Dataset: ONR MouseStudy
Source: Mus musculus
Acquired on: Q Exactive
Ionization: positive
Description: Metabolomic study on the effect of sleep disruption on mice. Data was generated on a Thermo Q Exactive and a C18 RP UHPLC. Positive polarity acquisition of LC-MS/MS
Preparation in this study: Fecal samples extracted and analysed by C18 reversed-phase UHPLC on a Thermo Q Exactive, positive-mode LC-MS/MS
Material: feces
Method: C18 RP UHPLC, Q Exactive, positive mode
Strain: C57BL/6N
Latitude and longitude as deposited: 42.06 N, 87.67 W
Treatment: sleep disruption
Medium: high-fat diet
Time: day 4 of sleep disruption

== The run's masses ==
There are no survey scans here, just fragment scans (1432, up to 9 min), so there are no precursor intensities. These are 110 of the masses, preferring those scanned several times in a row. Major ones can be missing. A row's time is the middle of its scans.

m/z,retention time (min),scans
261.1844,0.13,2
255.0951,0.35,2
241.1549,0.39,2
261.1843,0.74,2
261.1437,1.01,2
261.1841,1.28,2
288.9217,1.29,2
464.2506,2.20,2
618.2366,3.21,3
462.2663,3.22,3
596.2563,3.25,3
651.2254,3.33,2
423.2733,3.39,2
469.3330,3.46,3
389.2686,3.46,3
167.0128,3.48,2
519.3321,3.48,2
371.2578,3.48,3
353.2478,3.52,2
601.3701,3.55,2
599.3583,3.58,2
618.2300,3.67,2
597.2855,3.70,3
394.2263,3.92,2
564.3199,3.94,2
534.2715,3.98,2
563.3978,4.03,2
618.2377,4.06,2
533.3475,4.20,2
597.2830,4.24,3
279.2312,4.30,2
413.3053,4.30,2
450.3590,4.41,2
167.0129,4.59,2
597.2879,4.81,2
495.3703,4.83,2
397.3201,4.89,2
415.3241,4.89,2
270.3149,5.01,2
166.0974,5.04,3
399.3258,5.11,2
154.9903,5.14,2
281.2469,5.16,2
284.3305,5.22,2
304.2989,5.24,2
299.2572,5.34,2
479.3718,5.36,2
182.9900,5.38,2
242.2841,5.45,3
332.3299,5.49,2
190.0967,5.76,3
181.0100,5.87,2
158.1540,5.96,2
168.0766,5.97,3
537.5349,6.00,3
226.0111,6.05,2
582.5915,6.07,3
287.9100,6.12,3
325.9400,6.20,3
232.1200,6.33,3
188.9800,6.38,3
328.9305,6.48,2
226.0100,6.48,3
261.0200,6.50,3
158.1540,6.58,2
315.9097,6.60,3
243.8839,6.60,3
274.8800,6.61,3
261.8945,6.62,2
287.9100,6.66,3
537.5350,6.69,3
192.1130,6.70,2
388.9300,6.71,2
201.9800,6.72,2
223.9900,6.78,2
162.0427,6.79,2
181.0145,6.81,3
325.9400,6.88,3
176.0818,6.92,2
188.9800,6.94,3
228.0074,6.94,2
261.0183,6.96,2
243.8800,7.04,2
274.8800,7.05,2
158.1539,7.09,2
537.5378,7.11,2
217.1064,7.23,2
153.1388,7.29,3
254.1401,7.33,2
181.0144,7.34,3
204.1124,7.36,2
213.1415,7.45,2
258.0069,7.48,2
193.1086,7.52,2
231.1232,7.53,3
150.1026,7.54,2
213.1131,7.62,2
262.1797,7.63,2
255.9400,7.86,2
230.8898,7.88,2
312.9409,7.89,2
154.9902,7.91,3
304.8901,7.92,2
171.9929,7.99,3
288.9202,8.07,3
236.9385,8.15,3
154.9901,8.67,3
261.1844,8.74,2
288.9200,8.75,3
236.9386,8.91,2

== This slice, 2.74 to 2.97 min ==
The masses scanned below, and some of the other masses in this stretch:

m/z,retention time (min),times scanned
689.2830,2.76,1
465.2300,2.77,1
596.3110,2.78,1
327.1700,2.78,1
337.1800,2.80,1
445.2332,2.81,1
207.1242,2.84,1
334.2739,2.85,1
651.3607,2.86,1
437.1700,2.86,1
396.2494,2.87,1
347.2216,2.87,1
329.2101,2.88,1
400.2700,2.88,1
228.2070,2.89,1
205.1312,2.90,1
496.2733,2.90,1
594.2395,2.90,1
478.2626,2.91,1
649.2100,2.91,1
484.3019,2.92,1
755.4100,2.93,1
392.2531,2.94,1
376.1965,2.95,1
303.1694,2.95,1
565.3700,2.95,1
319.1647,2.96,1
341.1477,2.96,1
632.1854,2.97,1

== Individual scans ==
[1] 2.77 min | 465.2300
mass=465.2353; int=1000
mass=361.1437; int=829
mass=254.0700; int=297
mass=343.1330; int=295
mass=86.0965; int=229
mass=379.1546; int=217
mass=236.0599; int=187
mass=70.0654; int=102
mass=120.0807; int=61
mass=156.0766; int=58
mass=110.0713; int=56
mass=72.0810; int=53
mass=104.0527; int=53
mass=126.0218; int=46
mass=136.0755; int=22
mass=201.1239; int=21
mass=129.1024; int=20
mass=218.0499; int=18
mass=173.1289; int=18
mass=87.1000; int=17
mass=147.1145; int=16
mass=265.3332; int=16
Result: Small ions: 120.0807 C8H10N+, 86.0965 C5H12N+, 72.0810 C4H10N+, 70.0654 C4H8N+. Formula: undetermined. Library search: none.

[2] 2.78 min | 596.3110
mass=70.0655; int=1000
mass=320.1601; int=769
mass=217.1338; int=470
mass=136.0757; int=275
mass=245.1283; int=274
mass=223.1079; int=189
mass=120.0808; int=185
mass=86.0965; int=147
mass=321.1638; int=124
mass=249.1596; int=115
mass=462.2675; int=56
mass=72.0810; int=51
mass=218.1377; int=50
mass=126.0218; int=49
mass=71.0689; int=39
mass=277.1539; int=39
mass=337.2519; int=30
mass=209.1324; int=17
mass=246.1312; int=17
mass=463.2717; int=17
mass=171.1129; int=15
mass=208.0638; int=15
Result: C31H42N5O7+; most likely C31H41N5O7 as [M+H]+. No structure assigned.
Structure candidates for C31H41N5O7 [M+H]+, most likely first: CCC(C)C(NC(=O)C(N)Cc1ccc(O)cc1)C(=O)N1CCCC1C(=O)NC(Cc1ccccc1)C(=O)NCC(=O)O (in silico), p=16%; CC(C)CC(NC(=O)C(N)Cc1ccc(O)cc1)C(=O)N1CCCC1C(=O)NC(Cc1ccccc1)C(=O)NCC(=O)O (in silico), p=3%; something else, p=81%
Peak assignments: 70.0655 C4H8N+; 72.0810 C4H10N+; 86.0965 C5H12N+; 120.0808 C8H10N+; 136.0757 C8H10NO+; 217.1338 C13H17N2O+; 223.1079 C11H15N2O3+; 245.1283 C14H17N2O2+; 249.1596 C14H21N2O2+; 320.1601 C16H22N3O4+

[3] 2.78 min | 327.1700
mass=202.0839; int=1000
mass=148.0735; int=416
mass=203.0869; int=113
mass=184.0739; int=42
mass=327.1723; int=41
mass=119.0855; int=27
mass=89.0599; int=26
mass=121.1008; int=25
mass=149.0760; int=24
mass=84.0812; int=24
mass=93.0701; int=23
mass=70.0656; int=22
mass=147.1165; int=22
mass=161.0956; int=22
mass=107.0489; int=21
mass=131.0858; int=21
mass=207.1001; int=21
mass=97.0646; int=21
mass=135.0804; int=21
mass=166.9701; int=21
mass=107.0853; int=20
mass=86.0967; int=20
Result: Best ion formula, uncertain: C17H24N2NaO3+.
Peak assignments: 148.0735 C7H11NNaO+; 202.0839 C10H13NNaO2+

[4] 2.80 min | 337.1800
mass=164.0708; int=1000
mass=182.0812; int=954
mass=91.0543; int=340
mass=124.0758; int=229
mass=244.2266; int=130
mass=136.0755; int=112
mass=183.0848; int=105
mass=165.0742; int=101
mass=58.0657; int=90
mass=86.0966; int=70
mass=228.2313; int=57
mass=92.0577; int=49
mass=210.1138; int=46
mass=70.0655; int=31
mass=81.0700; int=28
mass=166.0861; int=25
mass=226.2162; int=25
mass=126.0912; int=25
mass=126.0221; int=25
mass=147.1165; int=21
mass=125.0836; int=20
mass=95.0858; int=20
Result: Small ions: 91.0543 C7H7+, 86.0966 C5H12N+, 58.0657 C3H8N+. Formula: undetermined. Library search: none.

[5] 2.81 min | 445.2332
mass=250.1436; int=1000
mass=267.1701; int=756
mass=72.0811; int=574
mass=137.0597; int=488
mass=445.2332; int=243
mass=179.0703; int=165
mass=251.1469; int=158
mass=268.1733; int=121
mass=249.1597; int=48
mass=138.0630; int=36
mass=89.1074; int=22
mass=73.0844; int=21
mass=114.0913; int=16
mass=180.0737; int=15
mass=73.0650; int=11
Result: Tentatively JBIR-94, COc1cc(CCC(=O)NCCCCNC(=O)CCc2ccc(O)c(OC)c2)ccc1O (C24H32N2O6, [M+H]+).
Structure candidates for C24H32N2O6 [M+H]+, most likely first: JBIR-94, COc1cc(CCC(=O)NCCCCNC(=O)CCc2ccc(O)c(OC)c2)ccc1O, p=70%; something else, p=30%
Peak assignments: 72.0811 C4H10N+; 137.0597 C8H9O2+; 179.0703 C10H11O3+; 249.1597 C14H21N2O2+; 250.1436 C14H20NO3+; 267.1701 C14H23N2O3+; 445.2332 C24H33N2O6+ (precursor)

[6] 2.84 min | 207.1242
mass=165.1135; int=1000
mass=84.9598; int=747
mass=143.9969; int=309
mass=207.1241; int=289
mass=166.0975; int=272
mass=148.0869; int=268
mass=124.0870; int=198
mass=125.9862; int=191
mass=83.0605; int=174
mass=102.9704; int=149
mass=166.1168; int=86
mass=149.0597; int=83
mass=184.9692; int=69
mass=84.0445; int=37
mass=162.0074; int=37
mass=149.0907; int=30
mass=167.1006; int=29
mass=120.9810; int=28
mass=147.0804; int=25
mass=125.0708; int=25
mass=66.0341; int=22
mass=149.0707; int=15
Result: Ion formula C10H15N4O+; adduct and structure open. This scan alone may not settle the call.
Peak assignments: 83.0605 C4H7N2+; 124.0870 C6H10N3+; 148.0869 C8H10N3+; 165.1135 C8H13N4+; 166.0975 C8H12N3O+; 207.1241 C10H15N4O+ (precursor)

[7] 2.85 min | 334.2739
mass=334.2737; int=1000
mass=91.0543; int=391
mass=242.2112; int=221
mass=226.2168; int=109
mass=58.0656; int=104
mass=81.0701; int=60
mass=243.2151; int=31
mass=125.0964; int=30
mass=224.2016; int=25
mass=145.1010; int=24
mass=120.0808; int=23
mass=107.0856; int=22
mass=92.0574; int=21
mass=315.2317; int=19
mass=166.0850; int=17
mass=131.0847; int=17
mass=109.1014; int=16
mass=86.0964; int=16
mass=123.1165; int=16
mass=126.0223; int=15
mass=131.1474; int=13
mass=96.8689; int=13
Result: C21H36NO2+; most likely C21H36NO2 as [M]+. No structure assigned.
Structure candidates for C21H36NO2 [M]+, most likely first: C[N+](C)(CCCCCCCCCCCC(=O)O)Cc1ccccc1 (in silico), p=22%; something else, p=78%
Peak assignments: 58.0656 C3H8N+; 81.0701 C6H9+; 86.0964 C5H12N+; 91.0543 C7H7+; 107.0856 C8H11+; 109.1014 C8H13+; 120.0808 C8H10N+; 123.1165 C9H15+; 125.0964 C8H13O+; 131.0847 C10H11+; 145.1010 C11H13+; 224.2016 C14H26NO+; 226.2168 C14H28NO+; 242.2112 C14H28NO2+; 334.2737 C21H36NO2+ (precursor)

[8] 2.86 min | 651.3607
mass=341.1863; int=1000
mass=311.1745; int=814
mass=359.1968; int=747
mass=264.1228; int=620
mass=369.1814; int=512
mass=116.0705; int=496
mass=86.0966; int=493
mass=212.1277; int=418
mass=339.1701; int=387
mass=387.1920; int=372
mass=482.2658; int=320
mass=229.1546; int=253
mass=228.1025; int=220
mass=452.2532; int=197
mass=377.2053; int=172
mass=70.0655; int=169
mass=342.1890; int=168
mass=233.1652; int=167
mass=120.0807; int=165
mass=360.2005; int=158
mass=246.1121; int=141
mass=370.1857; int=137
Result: Best ion formula, uncertain: C32H51N4O10+.
Peak assignments: 70.0655 C4H8N+; 86.0966 C5H12N+; 116.0705 C5H10NO2+; 120.0807 C8H10N+; 212.1277 C11H18NO3+; 228.1025 C14H14NO2+; 229.1546 C11H21N2O3+; 233.1652 C14H21N2O+; 246.1121 C14H16NO3+; 264.1228 C14H18NO4+; 311.1745 C19H23N2O2+; 339.1701 C20H23N2O3+; 341.1863 C20H25N2O3+; 359.1968 C20H27N2O4+; 369.1814 C21H25N2O4+; 387.1920 C21H27N2O5+

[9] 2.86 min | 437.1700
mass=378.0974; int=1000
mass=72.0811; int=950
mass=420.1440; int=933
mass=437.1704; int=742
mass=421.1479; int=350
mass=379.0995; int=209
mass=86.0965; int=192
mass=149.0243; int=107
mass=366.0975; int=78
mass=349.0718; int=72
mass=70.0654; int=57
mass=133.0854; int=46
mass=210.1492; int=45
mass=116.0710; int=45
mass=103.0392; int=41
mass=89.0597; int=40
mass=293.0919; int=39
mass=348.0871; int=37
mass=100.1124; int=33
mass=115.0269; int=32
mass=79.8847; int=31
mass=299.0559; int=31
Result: Best ion formula, uncertain: C24H25N2O6+.
Peak assignments: 70.0654 C4H8N+; 72.0811 C4H10N+; 86.0965 C5H12N+; 103.0392 C4H7O3+; 116.0710 C5H10NO2+; 149.0243 C8H5O3+; 349.0718 C20H13O6+; 366.0975 C20H16NO6+; 378.0974 C21H16NO6+; 420.1440 C24H22NO6+; 437.1704 C24H25N2O6+ (precursor)

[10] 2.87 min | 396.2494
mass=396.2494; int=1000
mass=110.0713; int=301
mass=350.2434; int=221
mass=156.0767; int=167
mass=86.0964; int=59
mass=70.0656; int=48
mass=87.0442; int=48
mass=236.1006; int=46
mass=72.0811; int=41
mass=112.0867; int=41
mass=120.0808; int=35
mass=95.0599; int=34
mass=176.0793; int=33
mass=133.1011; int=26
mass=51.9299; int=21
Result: C20H34N3O5+; most likely C20H33N3O5 as [M+H]+. No structure assigned.
Structure candidates for C20H33N3O5 [M+H]+, most likely first: O=C(O)CCCCCCCCCCCCC(=O)NC(Cc1cnc[nH]1)C(=O)O (in silico), p=15%; CCCCCCCCCCOC(=O)CCC(=O)NC(Cc1cnc[nH]1)C(=O)O (in silico), p=3%; something else, p=82%
Peak assignments: 70.0656 C4H8N+; 72.0811 C4H10N+; 86.0964 C5H12N+; 87.0442 C4H7O2+; 95.0599 C5H7N2+; 110.0713 C5H8N3+; 112.0867 C5H10N3+; 120.0808 C8H10N+; 133.1011 C10H13+; 156.0767 C6H10N3O2+; 350.2434 C19H32N3O3+; 396.2494 C20H34N3O5+ (precursor)

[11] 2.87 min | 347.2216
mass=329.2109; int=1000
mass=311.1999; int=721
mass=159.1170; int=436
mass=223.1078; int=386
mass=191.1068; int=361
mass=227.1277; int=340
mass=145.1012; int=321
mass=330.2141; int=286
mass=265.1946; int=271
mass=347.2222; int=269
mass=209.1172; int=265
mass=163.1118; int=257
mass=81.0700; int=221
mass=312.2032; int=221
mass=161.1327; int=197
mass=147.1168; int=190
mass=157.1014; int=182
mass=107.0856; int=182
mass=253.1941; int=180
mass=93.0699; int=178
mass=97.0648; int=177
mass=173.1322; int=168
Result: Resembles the [M+H]+ spectrum of Digitoxigenin (CC12CCC(O)CC1CCC1C2CCC2(C)C(C3=CC(=O)OC3)CCC12O, m/z 375.2530); the precursor differs by -C2H4. Ion C21H31O4+, neutral C21H30O4. The link is tentative.
Peak assignments: 81.0700 C6H9+; 93.0699 C7H9+; 107.0856 C8H11+; 145.1012 C11H13+; 147.1168 C11H15+; 157.1014 C12H13+; 159.1170 C12H15+; 161.1327 C12H17+; 173.1322 C13H17+; 265.1946 C20H25+; 311.1999 C21H27O2+; 329.2109 C21H29O3+; 347.2222 C21H31O4+ (precursor)

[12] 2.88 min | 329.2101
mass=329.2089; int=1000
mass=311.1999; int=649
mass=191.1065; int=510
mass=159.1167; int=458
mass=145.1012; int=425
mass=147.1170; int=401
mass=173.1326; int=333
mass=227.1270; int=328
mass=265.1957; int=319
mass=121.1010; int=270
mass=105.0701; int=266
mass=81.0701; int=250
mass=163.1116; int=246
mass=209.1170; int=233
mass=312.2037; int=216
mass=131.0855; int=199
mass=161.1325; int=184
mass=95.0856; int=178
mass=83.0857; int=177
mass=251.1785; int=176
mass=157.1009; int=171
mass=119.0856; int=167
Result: Elutes with scan 11, and together they fit one molecule, C21H30O4, as [M+H]+ there and [M+H-H2O]+ here. That would make the ion C21H29O3+.
Peak assignments: 81.0701 C6H9+; 83.0857 C6H11+; 95.0856 C7H11+; 105.0701 C8H9+; 119.0856 C9H11+; 121.1010 C9H13+; 131.0855 C10H11+; 145.1012 C11H13+; 147.1170 C11H15+; 157.1009 C12H13+; 159.1167 C12H15+; 161.1325 C12H17+; 163.1116 C11H15O+; 173.1326 C13H17+; 191.1065 C12H15O2+; 209.1170 C12H17O3+; 251.1785 C19H23+; 265.1957 C20H25+; 311.1999 C21H27O2+; 329.2089 C21H29O3+ (precursor)

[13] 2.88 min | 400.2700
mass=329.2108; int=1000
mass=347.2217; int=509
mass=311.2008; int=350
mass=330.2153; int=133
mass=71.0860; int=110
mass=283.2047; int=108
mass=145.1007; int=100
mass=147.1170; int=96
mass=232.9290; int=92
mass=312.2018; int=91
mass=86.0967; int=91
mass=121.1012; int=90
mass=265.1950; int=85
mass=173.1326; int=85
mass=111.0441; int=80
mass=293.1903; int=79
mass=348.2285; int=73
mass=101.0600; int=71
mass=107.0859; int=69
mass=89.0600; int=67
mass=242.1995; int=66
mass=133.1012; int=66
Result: C21H38NO6+; most likely C21H34O6 as [M+NH4]+. No structure assigned. Class: Steroids and steroid derivatives.
Peak assignments: 71.0860 C5H11+; 101.0600 C5H9O2+; 107.0859 C8H11+; 111.0441 C6H7O2+; 121.1012 C9H13+; 133.1012 C10H13+; 145.1007 C11H13+; 147.1170 C11H15+; 173.1326 C13H17+; 265.1950 C20H25+; 283.2047 C20H27O+; 311.2008 C21H27O2+; 329.2108 C21H29O3+; 347.2217 C21H31O4+

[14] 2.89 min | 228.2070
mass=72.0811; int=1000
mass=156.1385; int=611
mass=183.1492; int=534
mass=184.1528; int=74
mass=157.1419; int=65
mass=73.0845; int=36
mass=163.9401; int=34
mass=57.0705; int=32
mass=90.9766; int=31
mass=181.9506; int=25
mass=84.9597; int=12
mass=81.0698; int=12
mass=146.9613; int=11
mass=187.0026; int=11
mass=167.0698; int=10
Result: Ion formula C12H26N3O+; adduct and structure open.
Peak assignments: 72.0811 C4H10N+; 156.1385 C9H18NO+; 183.1492 C10H19N2O+

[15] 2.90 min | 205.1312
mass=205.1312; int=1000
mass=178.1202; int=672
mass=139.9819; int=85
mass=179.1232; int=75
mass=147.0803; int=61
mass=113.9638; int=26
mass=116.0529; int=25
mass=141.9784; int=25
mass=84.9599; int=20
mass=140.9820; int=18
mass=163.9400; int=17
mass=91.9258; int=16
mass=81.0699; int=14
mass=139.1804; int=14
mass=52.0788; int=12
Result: Ion formula C10H18N2NaO+; adduct and structure open.
Peak assignments: 178.1202 C9H17NNaO+; 205.1312 C10H18N2NaO+ (precursor)

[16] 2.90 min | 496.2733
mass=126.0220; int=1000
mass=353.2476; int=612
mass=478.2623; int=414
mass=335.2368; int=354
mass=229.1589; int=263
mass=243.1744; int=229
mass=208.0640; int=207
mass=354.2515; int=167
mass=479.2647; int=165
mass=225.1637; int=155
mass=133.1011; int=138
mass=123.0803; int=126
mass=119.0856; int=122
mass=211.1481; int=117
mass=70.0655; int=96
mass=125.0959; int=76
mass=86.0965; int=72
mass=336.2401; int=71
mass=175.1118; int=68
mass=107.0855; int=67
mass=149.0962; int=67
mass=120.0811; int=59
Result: C26H42NO6S+; most likely C26H41NO6S as [M+H]+. No structure assigned. Class: Steroids and steroid derivatives.
Structure candidates for C26H41NO6S [M+H]+, most likely first: CC(CCC(=O)NCCS(=O)(=O)O)C1CCC2C3CCC4CC(=O)CCC4(C)C3=CC(O)C12C (in silico), p=12%; CC(CCC(=O)NCCS(=O)(=O)O)C1CCC2C3CC(O)C4=CC(=O)CCC4(C)C3CCC12C (in silico), p=4%; something else, p=84%
Peak assignments: 70.0655 C4H8N+; 86.0965 C5H12N+; 107.0855 C8H11+; 119.0856 C9H11+; 120.0811 C8H10N+; 123.0803 C8H11O+; 125.0959 C8H13O+; 126.0220 C2H8NO3S+; 133.1011 C10H13+; 149.0962 C10H13O+; 175.1118 C12H15O+; 208.0640 C7H14NO4S+; 211.1481 C16H19+; 225.1637 C17H21+; 229.1589 C16H21O+; 243.1744 C17H23O+; 335.2368 C24H31O+; 353.2476 C24H33O2+; 478.2623 C26H40NO5S+

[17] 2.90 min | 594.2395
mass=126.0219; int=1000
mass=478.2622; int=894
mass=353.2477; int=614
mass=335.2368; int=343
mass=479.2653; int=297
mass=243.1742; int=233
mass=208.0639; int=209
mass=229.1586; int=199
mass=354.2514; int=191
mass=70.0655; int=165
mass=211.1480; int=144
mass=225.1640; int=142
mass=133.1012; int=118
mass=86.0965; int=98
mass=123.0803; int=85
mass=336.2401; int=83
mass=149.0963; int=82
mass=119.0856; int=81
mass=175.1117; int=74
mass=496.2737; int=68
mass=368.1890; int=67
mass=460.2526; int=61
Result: C26H44NO10S2+; most likely C26H43NO10S2 as [M+H]+. No structure assigned. Class: Steroids and steroid derivatives.
Structure candidates for C26H43NO10S2 [M+H]+, most likely first: CC(CCC(=O)NCCS(=O)(=O)O)C1CCC2C3C(OS(=O)(=O)O)CC4CC(=O)CCC4(C)C3CC(O)C12C (in silico), p=8%; CC(CCC(=O)NCCS(=O)(=O)O)C1CCC2C3C(O)C=C4CC(OS(=O)(=O)O)CCC4(C)C3CC(O)C12C, p=7%; CC(CCC(=O)NCCS(=O)(=O)O)C1CCC2C3C(O)CC4CC(=O)CCC4(C)C3CC(OS(=O)(=O)O)C12C (in silico), p=6%; something else, p=79%
Peak assignments: 70.0655 C4H8N+; 86.0965 C5H12N+; 119.0856 C9H11+; 123.0803 C8H11O+; 126.0219 C2H8NO3S+; 133.1012 C10H13+; 149.0963 C10H13O+; 175.1117 C12H15O+; 208.0639 C7H14NO4S+; 211.1480 C16H19+; 225.1640 C17H21+; 229.1586 C16H21O+; 243.1742 C17H23O+; 335.2368 C24H31O+; 353.2477 C24H33O2+; 368.1890 C19H30NO4S+; 478.2622 C22H40NO10+; 496.2737 C26H42NO6S+

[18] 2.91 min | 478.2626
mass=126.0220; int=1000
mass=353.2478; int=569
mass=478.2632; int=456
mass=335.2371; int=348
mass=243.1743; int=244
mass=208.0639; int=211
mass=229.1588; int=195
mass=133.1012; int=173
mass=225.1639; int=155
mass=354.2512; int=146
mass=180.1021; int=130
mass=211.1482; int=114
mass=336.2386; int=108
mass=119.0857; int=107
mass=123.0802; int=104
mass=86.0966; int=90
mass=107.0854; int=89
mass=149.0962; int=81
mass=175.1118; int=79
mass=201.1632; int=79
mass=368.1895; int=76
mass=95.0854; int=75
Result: Comes out with scan 16, and the two masses fit one molecule, C26H41NO6S, as [M+H]+ there and [M+H-H2O]+ here. The ion is then C26H40NO5S+.
Structure candidates, most likely first: CC(CCC(=O)NCCS(=O)(=O)O)C1CCC2C3C=CC4CC(=O)CCC4(C)C3CC(O)C12C as [M+H-H2O]+ (in silico), p=7%; CC(CCC(=O)NCCS(=O)(=O)O)C1CCC2=C3CCC4CC(=O)CCC4(C)C3C=CC21C as [M+H]+ (in silico), p=4%; something else, p=89%
Peak assignments: 86.0966 C5H12N+; 95.0854 C7H11+; 107.0854 C8H11+; 119.0857 C9H11+; 123.0802 C8H11O+; 126.0220 C2H8NO3S+; 133.1012 C10H13+; 149.0962 C10H13O+; 175.1118 C12H15O+; 180.1021 C10H14NO2+; 201.1632 C15H21+; 208.0639 C7H14NO4S+; 211.1482 C16H19+; 225.1639 C17H21+; 229.1588 C16H21O+; 243.1743 C17H23O+; 335.2371 C24H31O+; 353.2478 C24H33O2+; 368.1895 C19H30NO4S+; 478.2632 C26H40NO5S+ (precursor)

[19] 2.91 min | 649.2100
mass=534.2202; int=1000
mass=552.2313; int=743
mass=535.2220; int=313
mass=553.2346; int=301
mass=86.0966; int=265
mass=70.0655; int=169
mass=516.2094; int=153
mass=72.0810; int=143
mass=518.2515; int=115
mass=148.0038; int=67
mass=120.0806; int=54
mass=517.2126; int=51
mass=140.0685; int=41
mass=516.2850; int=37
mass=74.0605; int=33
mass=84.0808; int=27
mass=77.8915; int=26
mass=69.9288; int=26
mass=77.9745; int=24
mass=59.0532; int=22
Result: Small ions: 120.0806 C8H10N+, 86.0966 C5H12N+, 72.0810 C4H10N+, 70.0655 C4H8N+. Formula: undetermined. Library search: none.

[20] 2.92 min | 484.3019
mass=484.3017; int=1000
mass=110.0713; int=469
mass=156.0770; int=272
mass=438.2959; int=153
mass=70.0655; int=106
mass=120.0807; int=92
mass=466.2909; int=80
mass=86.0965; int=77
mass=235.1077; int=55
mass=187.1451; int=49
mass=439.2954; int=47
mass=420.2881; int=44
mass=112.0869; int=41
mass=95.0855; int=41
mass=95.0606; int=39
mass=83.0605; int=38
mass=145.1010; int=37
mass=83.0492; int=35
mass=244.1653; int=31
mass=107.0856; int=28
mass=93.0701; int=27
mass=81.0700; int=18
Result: C24H42N3O7+; most likely C24H41N3O7 as [M+H]+. No structure assigned. This scan alone may not settle the call.
Peak assignments: 70.0655 C4H8N+; 83.0492 C5H7O+; 83.0605 C4H7N2+; 86.0965 C5H12N+; 93.0701 C7H9+; 95.0606 C5H7N2+; 95.0855 C7H11+; 107.0856 C8H11+; 110.0713 C5H8N3+; 112.0869 C5H10N3+; 120.0807 C8H10N+; 145.1010 C11H13+; 156.0770 C6H10N3O2+; 187.1451 C9H19N2O2+; 235.1077 C12H15N2O3+; 244.1653 C11H22N3O3+; 420.2881 C23H38N3O4+; 438.2959 C23H40N3O5+; 466.2909 C24H40N3O6+; 484.3017 C24H42N3O7+ (precursor)

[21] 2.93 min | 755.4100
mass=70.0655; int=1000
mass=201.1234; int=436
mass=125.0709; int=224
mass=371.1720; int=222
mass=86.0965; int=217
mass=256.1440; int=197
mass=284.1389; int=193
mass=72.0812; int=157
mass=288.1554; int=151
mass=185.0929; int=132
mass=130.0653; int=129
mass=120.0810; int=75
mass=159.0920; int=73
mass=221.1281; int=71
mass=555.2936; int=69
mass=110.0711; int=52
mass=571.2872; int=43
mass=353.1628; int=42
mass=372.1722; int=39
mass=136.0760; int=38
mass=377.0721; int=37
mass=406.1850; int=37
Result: Small ions: 130.0653 C9H8N+, 120.0810 C8H10N+, 86.0965 C5H12N+, 72.0812 C4H10N+, 70.0655 C4H8N+. Formula: undetermined. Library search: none.

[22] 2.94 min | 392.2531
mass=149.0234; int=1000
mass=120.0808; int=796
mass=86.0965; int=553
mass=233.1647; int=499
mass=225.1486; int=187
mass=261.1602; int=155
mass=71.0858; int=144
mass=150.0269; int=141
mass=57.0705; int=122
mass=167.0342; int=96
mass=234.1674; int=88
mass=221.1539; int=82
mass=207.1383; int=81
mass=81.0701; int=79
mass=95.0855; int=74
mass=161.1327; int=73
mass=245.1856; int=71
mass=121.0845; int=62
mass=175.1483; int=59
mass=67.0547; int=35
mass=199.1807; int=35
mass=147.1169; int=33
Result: C21H34N3O4+; most likely C21H33N3O4 as [M+H]+. No structure assigned.
Structure candidates for C21H33N3O4 [M+H]+, most likely first: Phe-Leu-Ile, CCC(C)C(NC(=O)C(CC(C)C)NC(=O)C(N)Cc1ccccc1)C(=O)O, p=4%; Phe-Ile-Leu, CCC(C)C(NC(=O)C(N)Cc1ccccc1)C(=O)NC(CC(C)C)C(=O)O, p=4%; Ile-Phe-Ile, CCC(C)C(N)C(=O)NC(Cc1ccccc1)C(=O)NC(C(=O)O)C(C)CC, p=4%; Leu-Phe-Leu, CC(C)CC(N)C(=O)NC(Cc1ccccc1)C(=O)NC(CC(C)C)C(=O)O, p=4%; something else, p=84%
Peak assignments: 57.0705 C4H9+; 71.0858 C5H11+; 81.0701 C6H9+; 86.0965 C5H12N+; 95.0855 C7H11+; 120.0808 C8H10N+; 149.0234 C8H5O3+; 161.1327 C12H17+; 167.0342 C8H7O4+; 175.1483 C13H19+; 207.1383 C13H19O2+; 221.1539 C14H21O2+; 225.1486 C13H21O3+; 233.1647 C14H21N2O+; 245.1856 C12H25N2O3+; 261.1602 C15H21N2O2+

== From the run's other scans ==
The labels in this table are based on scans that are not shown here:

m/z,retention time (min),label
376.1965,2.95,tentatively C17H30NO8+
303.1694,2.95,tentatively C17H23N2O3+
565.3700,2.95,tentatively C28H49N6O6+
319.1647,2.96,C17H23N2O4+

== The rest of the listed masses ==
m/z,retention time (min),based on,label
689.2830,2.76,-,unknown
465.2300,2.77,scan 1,unknown
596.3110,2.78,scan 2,probably C31H41N5O7 [M+H]+
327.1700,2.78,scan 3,tentatively C17H24N2NaO3+
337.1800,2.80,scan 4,unknown
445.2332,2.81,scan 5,"tentatively JBIR-94, C24H32N2O6 [M+H]+"
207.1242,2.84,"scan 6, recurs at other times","probably C10H15N4O+ (perhaps background, or a peak's tail)"
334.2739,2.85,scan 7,probably C21H36NO2 [M]+
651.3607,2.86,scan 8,tentatively C32H51N4O10+
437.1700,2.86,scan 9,tentatively C24H25N2O6+
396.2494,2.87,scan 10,probably C20H33N3O5 [M+H]+
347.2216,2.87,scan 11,probably C21H30O4 [M+H]+
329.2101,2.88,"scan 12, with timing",probably [M+H-H2O]+ of the molecule that gives 347.2216 (C21H30O4)
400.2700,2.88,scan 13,probably C21H34O6 [M+NH4]+
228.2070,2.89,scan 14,C12H26N3O+
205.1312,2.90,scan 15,C10H18N2NaO+
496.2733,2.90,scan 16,probably C26H41NO6S [M+H]+
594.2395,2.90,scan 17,probably C26H43NO10S2 [M+H]+
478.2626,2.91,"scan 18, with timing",probably [M+H-H2O]+ of the molecule that gives 496.2733 (C26H41NO6S)
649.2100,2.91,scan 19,unknown
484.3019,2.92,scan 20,probably C24H41N3O7 [M+H]+
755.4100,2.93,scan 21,unknown
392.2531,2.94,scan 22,probably C21H33N3O4 [M+H]+
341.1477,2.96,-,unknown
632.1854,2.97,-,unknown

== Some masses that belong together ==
- At 2.87 min, 2 masses probably come from one molecule, C21H30O4: 347.2216 [M+H]+ and 329.2101 [M+H-H2O]+.
- At 2.90 min, 2 masses probably come from one molecule, C26H41NO6S: 496.2733 [M+H]+ and 478.2626 [M+H-H2O]+.